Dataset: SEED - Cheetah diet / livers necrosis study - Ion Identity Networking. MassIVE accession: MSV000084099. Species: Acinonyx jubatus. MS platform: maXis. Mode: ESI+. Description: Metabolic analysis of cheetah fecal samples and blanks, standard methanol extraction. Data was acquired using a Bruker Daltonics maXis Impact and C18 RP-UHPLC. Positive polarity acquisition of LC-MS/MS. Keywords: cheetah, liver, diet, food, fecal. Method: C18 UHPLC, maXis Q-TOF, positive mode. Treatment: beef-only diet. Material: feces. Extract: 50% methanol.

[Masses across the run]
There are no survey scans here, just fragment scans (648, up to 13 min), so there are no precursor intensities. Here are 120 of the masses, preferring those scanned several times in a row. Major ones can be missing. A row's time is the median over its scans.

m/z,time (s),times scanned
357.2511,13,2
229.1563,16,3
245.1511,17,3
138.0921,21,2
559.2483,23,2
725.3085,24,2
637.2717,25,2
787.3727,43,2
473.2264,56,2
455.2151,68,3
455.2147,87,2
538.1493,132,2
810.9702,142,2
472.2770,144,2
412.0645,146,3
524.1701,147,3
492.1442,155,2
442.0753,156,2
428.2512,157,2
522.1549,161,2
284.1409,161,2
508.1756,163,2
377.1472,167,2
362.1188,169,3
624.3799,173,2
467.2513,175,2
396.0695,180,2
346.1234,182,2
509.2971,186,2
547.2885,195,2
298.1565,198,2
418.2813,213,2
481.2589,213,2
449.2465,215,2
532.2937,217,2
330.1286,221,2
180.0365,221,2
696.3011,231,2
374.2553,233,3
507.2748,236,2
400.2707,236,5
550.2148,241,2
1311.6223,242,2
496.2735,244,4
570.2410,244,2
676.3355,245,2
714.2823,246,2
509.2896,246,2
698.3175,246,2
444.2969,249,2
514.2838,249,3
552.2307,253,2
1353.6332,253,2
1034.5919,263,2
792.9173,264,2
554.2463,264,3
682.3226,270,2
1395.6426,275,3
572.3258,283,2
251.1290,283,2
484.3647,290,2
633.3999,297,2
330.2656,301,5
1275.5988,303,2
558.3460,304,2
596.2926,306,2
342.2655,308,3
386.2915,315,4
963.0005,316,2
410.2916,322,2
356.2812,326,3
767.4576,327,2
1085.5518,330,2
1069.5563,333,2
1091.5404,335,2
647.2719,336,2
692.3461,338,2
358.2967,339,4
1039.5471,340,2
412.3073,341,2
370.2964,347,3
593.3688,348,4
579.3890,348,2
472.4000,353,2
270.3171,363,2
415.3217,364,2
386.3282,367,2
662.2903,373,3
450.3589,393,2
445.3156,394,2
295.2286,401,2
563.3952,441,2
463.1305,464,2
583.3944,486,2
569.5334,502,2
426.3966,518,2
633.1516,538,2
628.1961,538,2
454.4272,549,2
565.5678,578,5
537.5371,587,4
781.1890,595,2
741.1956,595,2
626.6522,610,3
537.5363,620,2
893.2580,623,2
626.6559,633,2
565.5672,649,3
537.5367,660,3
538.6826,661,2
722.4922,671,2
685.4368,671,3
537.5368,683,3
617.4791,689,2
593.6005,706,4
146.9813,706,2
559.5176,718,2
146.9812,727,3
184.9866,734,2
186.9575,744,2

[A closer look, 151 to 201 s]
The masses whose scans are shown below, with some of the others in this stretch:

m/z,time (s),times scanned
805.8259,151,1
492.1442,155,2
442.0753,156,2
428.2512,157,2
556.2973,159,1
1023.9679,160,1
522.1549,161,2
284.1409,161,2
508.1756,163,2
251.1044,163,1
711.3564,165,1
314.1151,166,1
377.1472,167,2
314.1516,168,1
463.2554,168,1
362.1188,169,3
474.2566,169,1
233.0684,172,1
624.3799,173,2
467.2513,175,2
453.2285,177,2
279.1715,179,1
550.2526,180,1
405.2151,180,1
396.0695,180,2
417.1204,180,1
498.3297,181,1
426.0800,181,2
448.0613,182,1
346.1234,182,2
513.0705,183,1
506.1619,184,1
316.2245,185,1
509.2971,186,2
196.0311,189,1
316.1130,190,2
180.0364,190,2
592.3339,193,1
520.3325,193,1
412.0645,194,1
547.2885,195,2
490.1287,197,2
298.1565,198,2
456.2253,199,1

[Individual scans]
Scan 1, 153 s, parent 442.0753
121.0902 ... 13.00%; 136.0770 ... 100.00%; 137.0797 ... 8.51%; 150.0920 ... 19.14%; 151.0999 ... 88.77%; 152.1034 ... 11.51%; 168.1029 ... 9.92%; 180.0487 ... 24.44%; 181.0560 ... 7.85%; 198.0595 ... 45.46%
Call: Tentative formulas, best first: C17H20N3O7S2+ 0.16. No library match.

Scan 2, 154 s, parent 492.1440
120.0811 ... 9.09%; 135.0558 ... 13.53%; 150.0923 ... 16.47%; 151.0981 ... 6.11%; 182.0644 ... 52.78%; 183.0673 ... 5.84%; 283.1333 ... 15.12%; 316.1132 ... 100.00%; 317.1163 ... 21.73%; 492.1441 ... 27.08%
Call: Best ion formula, uncertain: C22H26N3O8S+.
Assigned peaks:
492.1441 C22H26N3O8S+ precursor
316.1132 C16H18N3O2S+
182.0644 C9H12NOS+
150.0923 C9H12NO+
135.0558 C7H7N2O+
120.0811 C8H10N+
Possible structures for C22H25N3O8S [M+H]+ (probability):
COc1c(C)cnc(CSc2nc3ccc(OC4OC(C(=O)O)C(O)C(O)C4O)cc3[nH]2)c1C (in silico) (0.17)
not listed (0.83)

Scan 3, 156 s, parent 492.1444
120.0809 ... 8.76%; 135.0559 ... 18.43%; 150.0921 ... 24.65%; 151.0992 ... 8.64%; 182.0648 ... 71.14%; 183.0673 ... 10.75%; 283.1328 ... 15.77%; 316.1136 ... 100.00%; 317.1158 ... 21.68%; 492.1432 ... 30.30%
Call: Best ion formula, uncertain: C22H26N3O8S+.
Assigned peaks:
492.1432 C22H26N3O8S+ precursor
316.1136 C16H18N3O2S+
150.0921 C9H12NO+
135.0559 C7H7N2O+
120.0809 C8H10N+
Possible structures for C22H25N3O8S [M+H]+ (probability):
COc1c(C)cnc(CSc2nc3ccc(OC4OC(C(=O)O)C(O)C(O)C4O)cc3[nH]2)c1C (in silico) (0.17)
not listed (0.83)

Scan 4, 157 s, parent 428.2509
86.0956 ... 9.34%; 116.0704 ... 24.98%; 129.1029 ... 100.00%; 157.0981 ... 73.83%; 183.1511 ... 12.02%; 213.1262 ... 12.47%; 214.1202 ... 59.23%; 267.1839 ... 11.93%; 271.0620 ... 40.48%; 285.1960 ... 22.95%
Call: Tentatively CC(C)C(NC(=O)CN)C(=O)NCC(=O)NC(C(=O)N1CCCC1C(=O)O)C(C)C or a related isomer (C19H33N5O6, [M+H]+).
Assigned peaks:
214.1202 C9H16N3O3+
183.1511 C10H19N2O+
157.0981 C7H13N2O2+
129.1029 C6H13N2O+
116.0704 C5H10NO2+
86.0956 C5H12N+

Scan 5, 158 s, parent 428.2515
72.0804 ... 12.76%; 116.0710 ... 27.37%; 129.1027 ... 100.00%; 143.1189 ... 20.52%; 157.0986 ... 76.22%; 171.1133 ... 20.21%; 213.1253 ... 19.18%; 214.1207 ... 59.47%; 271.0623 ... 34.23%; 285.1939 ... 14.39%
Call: Tentatively CC(C)C(NC(=O)CN)C(=O)NCC(=O)NC(C(=O)N1CCCC1C(=O)O)C(C)C or a related isomer (C19H33N5O6, [M+H]+). Likely class: Polypeptides.
Assigned peaks:
285.1939 C13H25N4O3+
214.1207 C9H16N3O3+
213.1253 C10H17N2O3+
171.1133 C8H15N2O2+
157.0986 C7H13N2O2+
143.1189 C7H15N2O+
129.1027 C6H13N2O+
116.0710 C5H10NO2+
72.0804 C4H10N+

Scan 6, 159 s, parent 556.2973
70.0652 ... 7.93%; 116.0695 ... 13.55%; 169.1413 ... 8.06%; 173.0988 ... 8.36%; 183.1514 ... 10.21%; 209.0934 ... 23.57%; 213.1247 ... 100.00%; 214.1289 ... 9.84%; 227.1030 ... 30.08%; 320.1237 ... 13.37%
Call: Best ion formula, uncertain: C25H42N5O9+.
Assigned peaks:
227.1030 C10H15N2O4+
213.1247 C10H17N2O3+
209.0934 C10H13N2O3+
183.1514 C10H19N2O+
173.0988 C12H13O+
70.0652 C4H8N+

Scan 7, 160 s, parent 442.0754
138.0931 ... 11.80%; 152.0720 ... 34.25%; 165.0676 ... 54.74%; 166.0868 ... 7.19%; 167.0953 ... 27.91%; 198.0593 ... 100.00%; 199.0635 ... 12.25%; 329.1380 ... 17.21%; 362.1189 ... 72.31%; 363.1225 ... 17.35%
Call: Mass differences fit SO3 to 362.1189. Tentative formulas, best first: C17H20N3O7S2+ 0.23. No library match.

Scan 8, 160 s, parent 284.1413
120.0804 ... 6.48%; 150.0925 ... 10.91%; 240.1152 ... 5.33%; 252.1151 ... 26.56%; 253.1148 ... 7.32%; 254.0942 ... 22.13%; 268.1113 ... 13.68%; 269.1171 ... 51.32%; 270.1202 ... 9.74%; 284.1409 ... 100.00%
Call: Ion C16H18N3O2+, likely [M+H]+ of C16H17N3O2; structure open.
Assigned peaks:
284.1409 C16H18N3O2+ precursor
268.1113 C15H14N3O2+ (CH4 lost)
254.0942 C14H12N3O2+ (C2H6 lost)
252.1151 C15H14N3O+ (CH4O lost)
240.1152 C14H14N3O+ (C2H4O lost)
150.0925 C9H12NO+
120.0804 C8H10N+
Possible structures for C16H17N3O2 [M+H]+ (probability):
COc1c(C)cnc(Cc2nc3ccc(O)cc3[nH]2)c1C (in silico) (0.20)
COc1ccc2nc(Cc3[nH]cc(C)c(=O)c3C)[nH]c2c1 (0.06)
not listed (0.74)

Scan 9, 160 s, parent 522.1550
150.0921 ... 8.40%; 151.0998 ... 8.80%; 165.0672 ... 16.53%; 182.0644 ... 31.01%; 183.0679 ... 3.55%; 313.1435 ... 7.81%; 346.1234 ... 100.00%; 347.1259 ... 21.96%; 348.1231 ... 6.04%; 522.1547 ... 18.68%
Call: Ion C23H28N3O9S+, likely [M+H]+ of C23H27N3O9S; structure open. Likely class: Organooxygen compounds.
Assigned peaks:
522.1547 C23H28N3O9S+ precursor
346.1234 C17H20N3O3S+
182.0644 C9H12NOS+
165.0672 C8H9N2O2+
150.0921 C9H12NO+

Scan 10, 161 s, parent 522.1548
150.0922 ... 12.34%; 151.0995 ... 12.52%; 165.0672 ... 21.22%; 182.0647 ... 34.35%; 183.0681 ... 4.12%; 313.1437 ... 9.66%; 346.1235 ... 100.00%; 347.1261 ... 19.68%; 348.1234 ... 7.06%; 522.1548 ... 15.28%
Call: Ion C23H28N3O9S+, likely [M+H]+ of C23H27N3O9S; structure open.
Assigned peaks:
522.1548 C23H28N3O9S+ precursor
346.1235 C17H20N3O3S+
165.0672 C8H9N2O2+
150.0922 C9H12NO+

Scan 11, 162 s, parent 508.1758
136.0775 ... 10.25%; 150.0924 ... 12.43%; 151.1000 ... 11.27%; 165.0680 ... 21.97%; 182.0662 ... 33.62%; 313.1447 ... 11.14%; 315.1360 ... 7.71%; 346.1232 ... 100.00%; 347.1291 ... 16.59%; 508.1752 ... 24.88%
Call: Best ion formula, uncertain: C23H30N3O8S+.
Assigned peaks:
508.1752 C23H30N3O8S+ precursor
346.1232 C17H20N3O3S+
165.0680 C8H9N2O2+
150.0924 C9H12NO+
136.0775 C8H10NO+
Possible structures for C23H29N3O8S [M+H]+ (probability):
COc1cc2[nH]c(SCc3ncc(C)c(OC)c3C)nc2cc1OC1OC(CO)C(O)C(O)C1O (in silico) (0.11)
not listed (0.89)

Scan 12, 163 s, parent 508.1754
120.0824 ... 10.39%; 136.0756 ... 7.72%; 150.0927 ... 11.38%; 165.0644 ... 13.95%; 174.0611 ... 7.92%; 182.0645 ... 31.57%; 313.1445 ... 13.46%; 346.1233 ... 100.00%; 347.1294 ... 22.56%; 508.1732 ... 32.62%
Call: Best ion formula, uncertain: C23H30N3O8S+.
Assigned peaks:
508.1732 C23H30N3O8S+ precursor
346.1233 C17H20N3O3S+
182.0645 C9H12NOS+
174.0611 C7H12NO2S+
150.0927 C9H12NO+
136.0756 C8H10NO+
120.0824 C8H10N+
Possible structures for C23H29N3O8S [M+H]+ (probability):
COc1cc2[nH]c(SCc3ncc(C)c(OC)c3C)nc2cc1OC1OC(CO)C(O)C(O)C1O (in silico) (0.11)
not listed (0.89)

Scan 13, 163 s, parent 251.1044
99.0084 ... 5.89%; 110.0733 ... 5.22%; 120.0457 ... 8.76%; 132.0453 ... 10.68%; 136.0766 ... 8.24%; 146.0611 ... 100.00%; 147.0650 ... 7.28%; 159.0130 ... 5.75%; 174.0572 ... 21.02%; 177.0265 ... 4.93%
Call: [M+H]+ of C12H14N2O4, probably 2-acetamido-4-(2-aminophenyl)-4-oxobutanoic acid, CC(=O)NC(CC(=O)c1ccccc1N)C(=O)O.
Assigned peaks:
174.0572 C10H8NO2+ (C2H7NO2 lost)
146.0611 C9H8NO+
136.0766 C8H10NO+ from *CC(=O)c1ccccc1N
132.0453 C8H6NO+
120.0457 C7H6NO+ from *C(=O)c1ccccc1N
99.0084 C4H3O3+
Possible structures for C12H14N2O4 [M+H]+ (probability):
2-acetamido-4-(2-aminophenyl)-4-oxobutanoic acid, CC(=O)NC(CC(=O)c1ccccc1N)C(=O)O (0.82)
not listed (0.18)

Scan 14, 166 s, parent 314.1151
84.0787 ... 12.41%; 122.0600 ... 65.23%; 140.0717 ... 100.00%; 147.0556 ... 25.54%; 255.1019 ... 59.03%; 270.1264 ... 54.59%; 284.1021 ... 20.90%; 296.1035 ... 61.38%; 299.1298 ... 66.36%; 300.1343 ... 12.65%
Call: Ion C16H16N3O4+, likely [M+H]+ of C16H15N3O4; structure open.
Assigned peaks:
296.1035 C16H14N3O3+ (H2O lost)
284.1021 C15H14N3O3+ (CH2O lost)
270.1264 C15H16N3O2+ (CO2 lost)
147.0556 C8H7N2O+
140.0717 C7H10NO2+
122.0600 C7H8NO+
Possible structures for C16H15N3O4 [M+H]+ (probability):
COc1ccc2nc(-n3cc(C)c(=O)c(C)c3C(=O)O)[nH]c2c1 (0.45)
COc1ccc(-c2ccnc3c2c(C(=O)O)nn3C)cc1OC (0.04)
not listed (0.51)

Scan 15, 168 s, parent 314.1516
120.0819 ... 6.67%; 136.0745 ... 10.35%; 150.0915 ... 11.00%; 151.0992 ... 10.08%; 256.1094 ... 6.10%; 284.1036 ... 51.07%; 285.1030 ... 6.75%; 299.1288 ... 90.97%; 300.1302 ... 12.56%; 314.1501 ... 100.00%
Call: Small ions: 120.0819 C8H10N+. Tentative formulas, best first: C17H20N3O3+ 0.40. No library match.

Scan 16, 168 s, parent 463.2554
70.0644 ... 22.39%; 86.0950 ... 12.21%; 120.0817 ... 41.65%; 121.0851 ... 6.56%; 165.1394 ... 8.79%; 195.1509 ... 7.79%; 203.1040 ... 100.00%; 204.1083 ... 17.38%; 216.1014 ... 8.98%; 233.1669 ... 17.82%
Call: Ion C23H35N4O6+, likely [M+H]+ of C23H34N4O6; structure open. Likely class: Polypeptides.
Assigned peaks:
233.1669 C14H21N2O+
203.1040 C8H15N2O4+
195.1509 C11H19N2O+
165.1394 C10H17N2+
120.0817 C8H10N+
86.0950 C5H12N+
70.0644 C4H8N+
Possible structures for C23H34N4O6 [M+H]+ (probability):
CCC(C)C(NC(=O)C(N)Cc1ccccc1)C(=O)N1CCCC1C(=O)NC(CO)C(=O)O (in silico) (0.07)
CC(C)CC(NC(=O)C(N)Cc1ccccc1)C(=O)N1CCCC1C(=O)NC(CO)C(=O)O (in silico) (0.03)
not listed (0.90)

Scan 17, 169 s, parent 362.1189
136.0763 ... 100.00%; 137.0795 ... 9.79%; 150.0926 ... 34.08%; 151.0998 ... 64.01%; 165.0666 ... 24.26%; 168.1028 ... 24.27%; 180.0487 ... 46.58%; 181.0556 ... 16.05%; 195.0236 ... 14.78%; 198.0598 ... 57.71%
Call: Ion C17H20N3O4S+, likely [M+H]+ of C17H19N3O4S; structure open.
Assigned peaks:
198.0598 C9H12NO2S+
180.0487 C9H10NOS+
168.1028 C9H14NO2+
165.0666 C8H9N2O2+
150.0926 C9H12NO+
136.0763 C8H10NO+
Possible structures for C17H19N3O4S [M+H]+ (probability):
COc1ccc2[nH]c(S(=O)Cc3ncc(C)c(OC)c3C)nc2c1O (0.18)
COc1ccc2c(c1)N=C(S(=O)Cc1ncc(C)c(OC)c1C)[NH+]2[O-] (0.09)
not listed (0.73)

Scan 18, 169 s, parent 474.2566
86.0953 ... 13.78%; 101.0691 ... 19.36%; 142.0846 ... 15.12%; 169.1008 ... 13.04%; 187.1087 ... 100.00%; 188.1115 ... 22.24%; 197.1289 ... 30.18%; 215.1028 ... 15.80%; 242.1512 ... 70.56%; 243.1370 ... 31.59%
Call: Ion C20H36N5O8+, likely [M+H]+ of C20H35N5O8; structure open.
Assigned peaks:
242.1512 C11H20N3O3+
215.1028 C9H15N2O4+
197.1289 C10H17N2O2+
187.1087 C8H15N2O3+
169.1008 C13H13+
86.0953 C5H12N+

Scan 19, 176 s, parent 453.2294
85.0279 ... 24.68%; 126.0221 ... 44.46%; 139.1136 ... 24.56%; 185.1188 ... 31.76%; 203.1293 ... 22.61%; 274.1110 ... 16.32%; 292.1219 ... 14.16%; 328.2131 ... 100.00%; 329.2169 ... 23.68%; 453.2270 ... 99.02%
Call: Ion C19H37N2O8S+, likely [M+H]+ of C19H36N2O8S; structure open.
Assigned peaks:
453.2270 C19H37N2O8S+ precursor
328.2131 C17H30NO5+
292.1219 C12H22NO5S+
274.1110 C12H20NO4S+
203.1293 C10H19O4+
185.1188 C10H17O3+
139.1136 C9H15O+
126.0221 C2H8NO3S+
85.0279 C4H5O2+
Possible structures for C19H36N2O8S [M+H]+ (probability):
C[N+](C)(C)CC(CC(=O)[O-])OC(=O)CCCCCCCCC(=O)NCCS(=O)(=O)O (in silico) (0.21)
not listed (0.79)

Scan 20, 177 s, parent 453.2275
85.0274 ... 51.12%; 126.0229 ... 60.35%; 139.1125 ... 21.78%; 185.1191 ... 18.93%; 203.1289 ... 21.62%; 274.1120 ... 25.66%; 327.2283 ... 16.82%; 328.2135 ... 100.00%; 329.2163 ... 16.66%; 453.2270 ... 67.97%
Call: Ion C19H37N2O8S+, likely [M+H]+ of C19H36N2O8S; structure open.
Assigned peaks:
453.2270 C19H37N2O8S+ precursor
328.2135 C17H30NO5+
327.2283 C17H31N2O4+
274.1120 C12H20NO4S+
203.1289 C10H19O4+
185.1191 C10H17O3+
139.1125 C9H15O+
126.0229 C2H8NO3S+
85.0274 C4H5O2+
Possible structures for C19H36N2O8S [M+H]+ (probability):
C[N+](C)(C)CC(CC(=O)[O-])OC(=O)CCCCCCCCC(=O)NCCS(=O)(=O)O (in silico) (0.21)
not listed (0.79)

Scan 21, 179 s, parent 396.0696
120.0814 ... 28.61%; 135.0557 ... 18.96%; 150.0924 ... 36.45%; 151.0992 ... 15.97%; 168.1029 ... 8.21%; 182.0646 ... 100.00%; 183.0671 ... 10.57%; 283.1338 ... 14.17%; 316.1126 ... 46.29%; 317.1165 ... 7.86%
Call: Ion C16H18N3O5S2+, likely [M+H]+ of C16H17N3O5S2; structure open.
Assigned peaks:
316.1126 C16H18N3O2S+ (SO3 lost)
182.0646 C9H12NOS+
168.1029 C9H14NO2+
150.0924 C9H12NO+
135.0557 C7H7N2O+
120.0814 C8H10N+
Possible structures for C16H17N3O5S2 [M+H]+ (probability):
COc1c(C)cnc(CSc2nc3ccc(OS(=O)(=O)O)cc3[nH]2)c1C (in silico) (0.22)
not listed (0.78)

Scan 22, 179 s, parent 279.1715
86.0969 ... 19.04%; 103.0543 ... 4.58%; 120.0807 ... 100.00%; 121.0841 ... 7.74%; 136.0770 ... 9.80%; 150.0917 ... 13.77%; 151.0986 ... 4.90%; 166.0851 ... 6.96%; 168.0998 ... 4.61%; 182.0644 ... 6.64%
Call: Likely H-Ile-Phe, CCC(C)C(N)C(=O)NC(Cc1ccccc1)C(=O)O or a close isomer (C15H22N2O3, [M+H]+).
Assigned peaks:
150.0917 C9H12NO+
136.0770 C8H10NO+
120.0807 C8H10N+
103.0543 C8H7+
86.0969 C5H12N+

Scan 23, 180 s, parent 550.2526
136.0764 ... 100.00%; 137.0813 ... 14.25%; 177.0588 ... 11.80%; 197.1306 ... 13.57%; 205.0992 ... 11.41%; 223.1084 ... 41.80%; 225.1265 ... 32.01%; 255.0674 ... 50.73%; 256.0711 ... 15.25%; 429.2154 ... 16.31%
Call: Ion C25H36N5O9+, likely [M+H]+ of C25H35N5O9; structure open.
Assigned peaks:
223.1084 C11H15N2O3+
205.0992 C11H13N2O2+
197.1306 C10H17N2O2+
136.0764 C8H10NO+

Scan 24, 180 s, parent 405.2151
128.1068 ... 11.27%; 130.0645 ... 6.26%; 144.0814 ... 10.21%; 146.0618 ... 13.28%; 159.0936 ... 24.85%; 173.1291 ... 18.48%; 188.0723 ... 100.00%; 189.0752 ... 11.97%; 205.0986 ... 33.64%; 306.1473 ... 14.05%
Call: Likely CC(C)C(N)C(=O)NC(C(=O)NC(Cc1c[nH]c2ccccc12)C(=O)O)C(C)O or a close isomer (C20H28N4O5, [M+H]+).
Assigned peaks:
306.1473 C15H20N3O4+ (C5H9NO lost)
205.0986 C11H13N2O2+
188.0723 C11H10NO2+
173.1291 C8H17N2O2+
159.0936 C10H11N2+
146.0618 C9H8NO+
144.0814 C10H10N+
130.0645 C9H8N+
128.1068 C7H14NO+

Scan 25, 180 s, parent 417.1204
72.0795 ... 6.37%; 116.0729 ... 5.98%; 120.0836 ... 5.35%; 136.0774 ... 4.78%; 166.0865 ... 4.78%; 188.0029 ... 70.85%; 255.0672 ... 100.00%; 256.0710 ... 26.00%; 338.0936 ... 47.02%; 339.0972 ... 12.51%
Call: Tentatively Daidzin, O=c1c(-c2ccc(O)cc2)coc2cc(OC3OC(CO)C(O)C(O)C3O)ccc12 or a related isomer (C21H20O9, [M+H]+). Much of the strong signal is not assigned to this ion.

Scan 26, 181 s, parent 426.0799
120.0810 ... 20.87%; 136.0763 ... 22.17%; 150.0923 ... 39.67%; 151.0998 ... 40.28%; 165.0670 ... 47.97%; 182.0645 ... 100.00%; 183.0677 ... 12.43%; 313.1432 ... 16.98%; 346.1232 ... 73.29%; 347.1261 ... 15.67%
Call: Ion C17H20N3O6S2+, likely [M+H]+ of C17H19N3O6S2; structure open.
Assigned peaks:
346.1232 C17H20N3O3S+ (SO3 lost)
182.0645 C9H12NOS+
165.0670 C8H9N2O2+
150.0923 C9H12NO+
136.0763 C8H10NO+
120.0810 C8H10N+

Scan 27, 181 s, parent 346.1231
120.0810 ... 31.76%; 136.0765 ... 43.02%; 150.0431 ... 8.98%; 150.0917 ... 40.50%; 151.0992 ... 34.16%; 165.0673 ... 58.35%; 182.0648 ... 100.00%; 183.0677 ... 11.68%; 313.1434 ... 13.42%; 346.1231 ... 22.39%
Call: Ion C17H20N3O3S+, likely [M+H]+ of C17H19N3O3S; structure open.
Assigned peaks:
346.1231 C17H20N3O3S+ precursor
182.0648 C9H12NOS+
165.0673 C8H9N2O2+
150.0917 C9H12NO+
136.0765 C8H10NO+
120.0810 C8H10N+
Possible structures for C17H19N3O3S [M+H]+ (probability):
COc1cc2[nH]c(SCc3ncc(C)c(OC)c3C)nc2cc1O (in silico) (0.08)
COc1ccc2c(c1)N=C(SCc1ncc(C)c(OC)c1C)[NH+]2[O-] (0.06)
COc1ccc2nc(SCc3ncc(C)c(OC)c3C)[nH]c2c1O (in silico) (0.03)
not listed (0.83)

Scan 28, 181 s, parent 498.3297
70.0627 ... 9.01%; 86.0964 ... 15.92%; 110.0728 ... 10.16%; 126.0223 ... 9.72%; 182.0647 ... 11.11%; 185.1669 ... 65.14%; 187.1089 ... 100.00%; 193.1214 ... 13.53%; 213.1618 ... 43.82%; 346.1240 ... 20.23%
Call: Ion C24H44N5O6+, likely [M+H]+ of C24H43N5O6; structure open. Likely class: Polypeptides.
Assigned peaks:
213.1618 C11H21N2O2+
187.1089 C8H15N2O3+
185.1669 C10H21N2O+
110.0728 C5H8N3+
86.0964 C5H12N+

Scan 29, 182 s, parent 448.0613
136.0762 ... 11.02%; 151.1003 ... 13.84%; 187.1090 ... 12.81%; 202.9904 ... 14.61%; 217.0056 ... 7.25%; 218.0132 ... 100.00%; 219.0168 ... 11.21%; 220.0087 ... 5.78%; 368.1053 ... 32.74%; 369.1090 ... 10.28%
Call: Elutes with scan 26, and together they fit one molecule, C17H19N3O6S2, as [M+H]+ there and [M+Na]+ here. So this ion is probably C17H19N3NaO6S2+.
Assigned peaks:
368.1053 C17H19N3NaO3S+ (SO3 lost)
218.0132 C7H8NO5S+
136.0762 C8H10NO+

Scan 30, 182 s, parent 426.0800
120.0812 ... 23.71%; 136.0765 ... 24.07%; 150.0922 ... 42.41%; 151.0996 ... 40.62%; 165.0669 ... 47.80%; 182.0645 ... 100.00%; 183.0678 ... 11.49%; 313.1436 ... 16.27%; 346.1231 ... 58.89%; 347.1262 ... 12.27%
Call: Ion C17H20N3O6S2+, likely [M+H]+ of C17H19N3O6S2; structure open.
Assigned peaks:
346.1231 C17H20N3O3S+ (SO3 lost)
182.0645 C9H12NOS+
165.0669 C8H9N2O2+
150.0922 C9H12NO+
136.0765 C8H10NO+
120.0812 C8H10N+

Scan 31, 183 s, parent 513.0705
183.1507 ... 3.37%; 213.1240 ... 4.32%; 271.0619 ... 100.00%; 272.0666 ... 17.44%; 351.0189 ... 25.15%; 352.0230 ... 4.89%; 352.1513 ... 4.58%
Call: Best ion formula, uncertain: C21H21O13S+.
Assigned peaks:
351.0189 C15H11O8S+
Possible structures for C21H20O13S [M+H]+ (probability):
O=c1c(-c2ccc(OS(=O)(=O)O)cc2)coc2cc(OC3OC(CO)C(O)C(O)C3O)cc(O)c12 (in silico) (0.07)
O=c1cc(-c2ccc(OC3OC(CO)C(O)C(O)C3O)cc2)oc2cc(OS(=O)(=O)O)cc(O)c12 (in silico) (0.05)
not listed (0.88)

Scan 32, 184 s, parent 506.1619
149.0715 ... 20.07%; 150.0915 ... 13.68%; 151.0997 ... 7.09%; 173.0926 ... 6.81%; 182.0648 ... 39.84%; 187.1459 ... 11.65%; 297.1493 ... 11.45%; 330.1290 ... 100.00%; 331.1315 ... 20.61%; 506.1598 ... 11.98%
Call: Ion C23H28N3O8S+, likely [M+H]+ of C23H27N3O8S; structure open.
Assigned peaks:
506.1598 C23H28N3O8S+ precursor
330.1290 C17H20N3O2S+
187.1459 C9H19N2O2+
173.0926 C7H13N2O3+
150.0915 C9H12NO+
149.0715 C8H9N2O+

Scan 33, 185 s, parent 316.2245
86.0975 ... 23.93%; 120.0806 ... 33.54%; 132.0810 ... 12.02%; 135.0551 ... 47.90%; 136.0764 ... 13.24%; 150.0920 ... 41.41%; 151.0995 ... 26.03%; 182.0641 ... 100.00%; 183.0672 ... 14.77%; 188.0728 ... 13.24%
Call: Ion C15H30N3O4+, likely [M+H]+ of C15H29N3O4; structure open. This scan alone may not settle the call.
Assigned peaks:
150.0920 C9H12NO+
136.0764 C8H10NO+
135.0551 C7H7N2O+
132.0810 C9H10N+
120.0806 C8H10N+
86.0975 C5H12N+
Possible structures for C15H29N3O4 [M+H]+ (probability):
Ala-Leu-Leu, CC(C)CC(NC(=O)C(CC(C)C)NC(=O)C(C)N)C(=O)O (0.10)
Ala-Leu-Ile, CCC(C)C(NC(=O)C(CC(C)C)NC(=O)C(C)N)C(=O)O (0.04)
Ala-Ile-Ile, CCC(C)C(NC(=O)C(NC(=O)C(C)N)C(C)CC)C(=O)O (0.03)
Ala-Ile-Leu, CCC(C)C(NC(=O)C(C)N)C(=O)NC(CC(C)C)C(=O)O (0.03)
not listed (0.80)

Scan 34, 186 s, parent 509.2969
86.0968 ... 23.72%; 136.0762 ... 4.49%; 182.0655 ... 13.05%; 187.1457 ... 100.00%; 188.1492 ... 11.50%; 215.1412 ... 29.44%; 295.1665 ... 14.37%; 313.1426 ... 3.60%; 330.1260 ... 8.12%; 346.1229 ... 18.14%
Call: Ion C25H41N4O7+, likely [M+H]+ of C25H40N4O7; structure open.
Assigned peaks:
295.1665 C15H23N2O4+
215.1412 C10H19N2O3+
187.1457 C9H19N2O2+
136.0762 C8H10NO+
86.0968 C5H12N+

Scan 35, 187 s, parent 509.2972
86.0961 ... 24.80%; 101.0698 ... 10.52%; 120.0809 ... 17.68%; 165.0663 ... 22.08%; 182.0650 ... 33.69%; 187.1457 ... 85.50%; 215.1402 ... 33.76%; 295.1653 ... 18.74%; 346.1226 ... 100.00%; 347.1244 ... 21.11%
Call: Ion C25H41N4O7+, likely [M+H]+ of C25H40N4O7; structure open.
Assigned peaks:
215.1402 C10H19N2O3+
187.1457 C9H19N2O2+
165.0663 C8H9N2O2+
120.0809 C8H10N+
101.0698 C4H9N2O+
86.0961 C5H12N+

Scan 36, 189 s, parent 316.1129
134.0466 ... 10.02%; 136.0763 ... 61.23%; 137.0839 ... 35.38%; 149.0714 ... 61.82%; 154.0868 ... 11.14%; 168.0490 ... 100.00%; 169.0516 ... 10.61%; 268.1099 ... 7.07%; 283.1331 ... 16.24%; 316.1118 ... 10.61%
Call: Best ion formula, uncertain: C16H18N3O2S+.
Assigned peaks:
316.1118 C16H18N3O2S+ precursor
268.1099 C15H14N3O2+ (CH4S lost)
168.0490 C8H10NOS+
154.0868 C8H12NO2+
149.0714 C8H9N2O+
136.0763 C8H10NO+
Possible structures for C16H17N3O2S [M+H]+ (probability):
Omeprazole 4-desmethylthioether, COc1ccc2nc(SCc3[nH]cc(C)c(=O)c3C)[nH]c2c1 (0.15)
not listed (0.85)

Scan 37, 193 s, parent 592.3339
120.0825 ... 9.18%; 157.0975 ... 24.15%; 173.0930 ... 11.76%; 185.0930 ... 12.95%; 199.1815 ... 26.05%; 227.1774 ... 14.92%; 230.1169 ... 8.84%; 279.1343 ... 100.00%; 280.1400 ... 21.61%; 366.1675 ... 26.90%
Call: Ion C29H46N5O8+, likely [M+H]+ of C29H45N5O8; structure open.
Assigned peaks:
227.1774 C12H23N2O2+
199.1815 C11H23N2O+
185.0930 C8H13N2O3+
173.0930 C7H13N2O3+
157.0975 C7H13N2O2+
120.0825 C8H10N+
Possible structures for C29H45N5O8 [M+H]+ (probability):
CCC(C)C(N)C(=O)NC(C(=O)NC(CO)C(=O)N1CCCC1C(=O)NC(Cc1ccc(O)cc1)C(=O)O)C(C)CC (in silico) (0.05)
CC(C)CC(N)C(=O)NC(CC(C)C)C(=O)NC(CO)C(=O)N1CCCC1C(=O)NC(Cc1ccc(O)cc1)C(=O)O (in silico) (0.04)
CCC(C)C(NC(=O)C(N)CC(C)C)C(=O)NC(CO)C(=O)N1CCCC1C(=O)NC(Cc1ccc(O)cc1)C(=O)O (in silico) (0.03)
not listed (0.88)

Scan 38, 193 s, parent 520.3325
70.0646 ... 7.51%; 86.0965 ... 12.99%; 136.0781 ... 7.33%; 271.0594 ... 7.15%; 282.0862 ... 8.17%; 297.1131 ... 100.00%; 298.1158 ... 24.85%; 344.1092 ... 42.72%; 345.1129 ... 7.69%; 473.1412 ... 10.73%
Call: Composition C22H50NO12+; not identified further. This scan alone may not settle the call. Much of the strong signal is not assigned to this ion.

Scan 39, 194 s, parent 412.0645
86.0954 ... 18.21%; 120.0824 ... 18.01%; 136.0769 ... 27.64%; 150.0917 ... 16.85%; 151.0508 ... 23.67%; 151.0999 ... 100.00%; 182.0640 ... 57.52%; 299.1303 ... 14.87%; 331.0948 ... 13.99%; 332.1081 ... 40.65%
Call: Ion C16H18N3O6S2+, likely [M+H]+ of C16H17N3O6S2; structure open.
Assigned peaks:
332.1081 C16H18N3O3S+ (SO3 lost)
331.0948 C16H15N2O6+ (H3NS2 lost)
182.0640 C9H12NOS+
151.0508 C7H7N2O2+
150.0917 C9H12NO+
136.0769 C8H10NO+
120.0824 C8H10N+
86.0954 C5H12N+

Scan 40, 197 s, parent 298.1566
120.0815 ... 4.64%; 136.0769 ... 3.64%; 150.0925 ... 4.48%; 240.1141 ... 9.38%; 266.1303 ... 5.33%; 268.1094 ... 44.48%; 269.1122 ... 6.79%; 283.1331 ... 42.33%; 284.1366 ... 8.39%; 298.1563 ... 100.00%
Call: Ion C17H20N3O2+, likely [M+H]+ of C17H19N3O2; structure open. This scan alone may not settle the call.
Assigned peaks:
298.1563 C17H20N3O2+ precursor
268.1094 C15H14N3O2+ (C2H6 lost)
266.1303 C16H16N3O+ (CH4O lost)
240.1141 C14H14N3O+ (C3H6O lost)
150.0925 C9H12NO+
136.0769 C8H10NO+
120.0815 C8H10N+
Possible structures for C17H19N3O2 [M+H]+ (probability):
COc1ccc2nc(Cc3ncc(C)c(OC)c3C)[nH]c2c1 (0.46)
C=C1C(C)=C(OC)C(C)=CN1c1nc2ccc(OC)cc2[nH]1 (0.14)
COc1ccc2c(c1)=NC(C)(c1ncc(C)c(OC)c1C)N=2 (0.03)
not listed (0.37)

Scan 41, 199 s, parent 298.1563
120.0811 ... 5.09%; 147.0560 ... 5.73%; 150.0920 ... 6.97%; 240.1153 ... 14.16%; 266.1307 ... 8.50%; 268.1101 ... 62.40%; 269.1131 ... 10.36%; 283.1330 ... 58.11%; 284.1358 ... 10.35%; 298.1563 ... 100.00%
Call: Tentatively COc1ccc2nc(Cc3ncc(C)c(OC)c3C)[nH]c2c1 (C17H19N3O2, [M+H]+).
Assigned peaks:
298.1563 C17H20N3O2+ precursor
268.1101 C15H14N3O2+ (C2H6 lost)
266.1307 C16H16N3O+ (CH4O lost)
240.1153 C14H14N3O+ (C3H6O lost)
150.0920 C9H12NO+
147.0560 C8H7N2O+
120.0811 C8H10N+
Possible structures for C17H19N3O2 [M+H]+ (probability):
COc1ccc2nc(Cc3ncc(C)c(OC)c3C)[nH]c2c1 (0.52)
C=C1C(C)=C(OC)C(C)=CN1c1nc2ccc(OC)cc2[nH]1 (0.16)
COc1ccc2c(c1)=NC(C)(c1ncc(C)c(OC)c1C)N=2 (0.04)
not listed (0.28)

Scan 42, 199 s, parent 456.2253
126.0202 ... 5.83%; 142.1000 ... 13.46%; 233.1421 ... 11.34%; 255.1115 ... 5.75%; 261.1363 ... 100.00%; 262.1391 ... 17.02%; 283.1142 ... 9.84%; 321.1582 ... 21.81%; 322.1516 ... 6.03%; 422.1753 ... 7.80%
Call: Tentative formulas, best first: C22H34NO9+ 0.27. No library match.

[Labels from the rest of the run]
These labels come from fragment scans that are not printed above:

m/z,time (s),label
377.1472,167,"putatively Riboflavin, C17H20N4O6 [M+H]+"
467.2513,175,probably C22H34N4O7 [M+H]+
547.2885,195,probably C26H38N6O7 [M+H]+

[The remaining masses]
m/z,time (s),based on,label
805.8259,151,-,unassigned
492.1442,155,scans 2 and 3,tentatively C22H26N3O8S+
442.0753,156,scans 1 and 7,unassigned
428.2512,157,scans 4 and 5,"tentatively CC(C)C(NC(=O)CN)C(=O)NCC(=O)NC(C(=O)N1CCCC1C(=O)O)C(C)C or an isomer, C19H33N5O6 [M+H]+"
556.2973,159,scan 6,tentatively C25H42N5O9+
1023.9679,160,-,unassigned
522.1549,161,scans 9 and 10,probably C23H27N3O9S [M+H]+
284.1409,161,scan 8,probably C16H17N3O2 [M+H]+
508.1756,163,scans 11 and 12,tentatively C23H30N3O8S+
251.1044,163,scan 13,"likely 2-acetamido-4-(2-aminophenyl)-4-oxobutanoic acid, C12H14N2O4 [M+H]+"
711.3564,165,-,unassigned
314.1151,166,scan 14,probably C16H15N3O4 [M+H]+
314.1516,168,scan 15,unassigned
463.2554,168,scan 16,probably C23H34N4O6 [M+H]+
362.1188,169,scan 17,probably C17H19N3O4S [M+H]+
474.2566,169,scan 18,probably C20H35N5O8 [M+H]+
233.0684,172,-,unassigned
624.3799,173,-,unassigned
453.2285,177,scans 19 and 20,probably C19H36N2O8S [M+H]+
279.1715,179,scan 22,"likely H-Ile-Phe or an isomer, C15H22N2O3 [M+H]+"
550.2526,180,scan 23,probably C25H35N5O9 [M+H]+
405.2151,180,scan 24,"likely CC(C)C(N)C(=O)NC(C(=O)NC(Cc1c[nH]c2ccccc12)C(=O)O)C(C)O or an isomer, C20H28N4O5 [M+H]+"
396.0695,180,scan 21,probably C16H17N3O5S2 [M+H]+
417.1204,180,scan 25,"tentatively Daidzin or an isomer, C21H20O9 [M+H]+ (the spectrum may be mixed)"
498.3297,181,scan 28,probably C24H43N5O6 [M+H]+
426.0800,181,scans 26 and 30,probably C17H19N3O6S2 [M+H]+
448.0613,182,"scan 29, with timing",probably [M+Na]+ of the molecule that gives 426.0800 (C17H19N3O6S2)
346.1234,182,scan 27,probably C17H19N3O3S [M+H]+
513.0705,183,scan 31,tentatively C21H21O13S+
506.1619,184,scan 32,probably C23H27N3O8S [M+H]+
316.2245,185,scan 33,probably C15H29N3O4 [M+H]+
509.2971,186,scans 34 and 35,probably C25H40N4O7 [M+H]+
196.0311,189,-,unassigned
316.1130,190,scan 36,tentatively C16H18N3O2S+
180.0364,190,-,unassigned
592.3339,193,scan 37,probably C29H45N5O8 [M+H]+
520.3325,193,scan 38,probably C22H50NO12+ (the spectrum may be mixed)
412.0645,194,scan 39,probably C16H17N3O6S2 [M+H]+
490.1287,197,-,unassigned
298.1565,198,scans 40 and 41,"tentatively COc1ccc2nc(Cc3ncc(C)c(OC)c3C)[nH]c2c1, C17H19N3O2 [M+H]+"
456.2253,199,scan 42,unassigned

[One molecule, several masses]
- At 181 s, 2 masses probably come from one molecule, C17H19N3O6S2: 426.0800 [M+H]+ and 448.0613 [M+Na]+.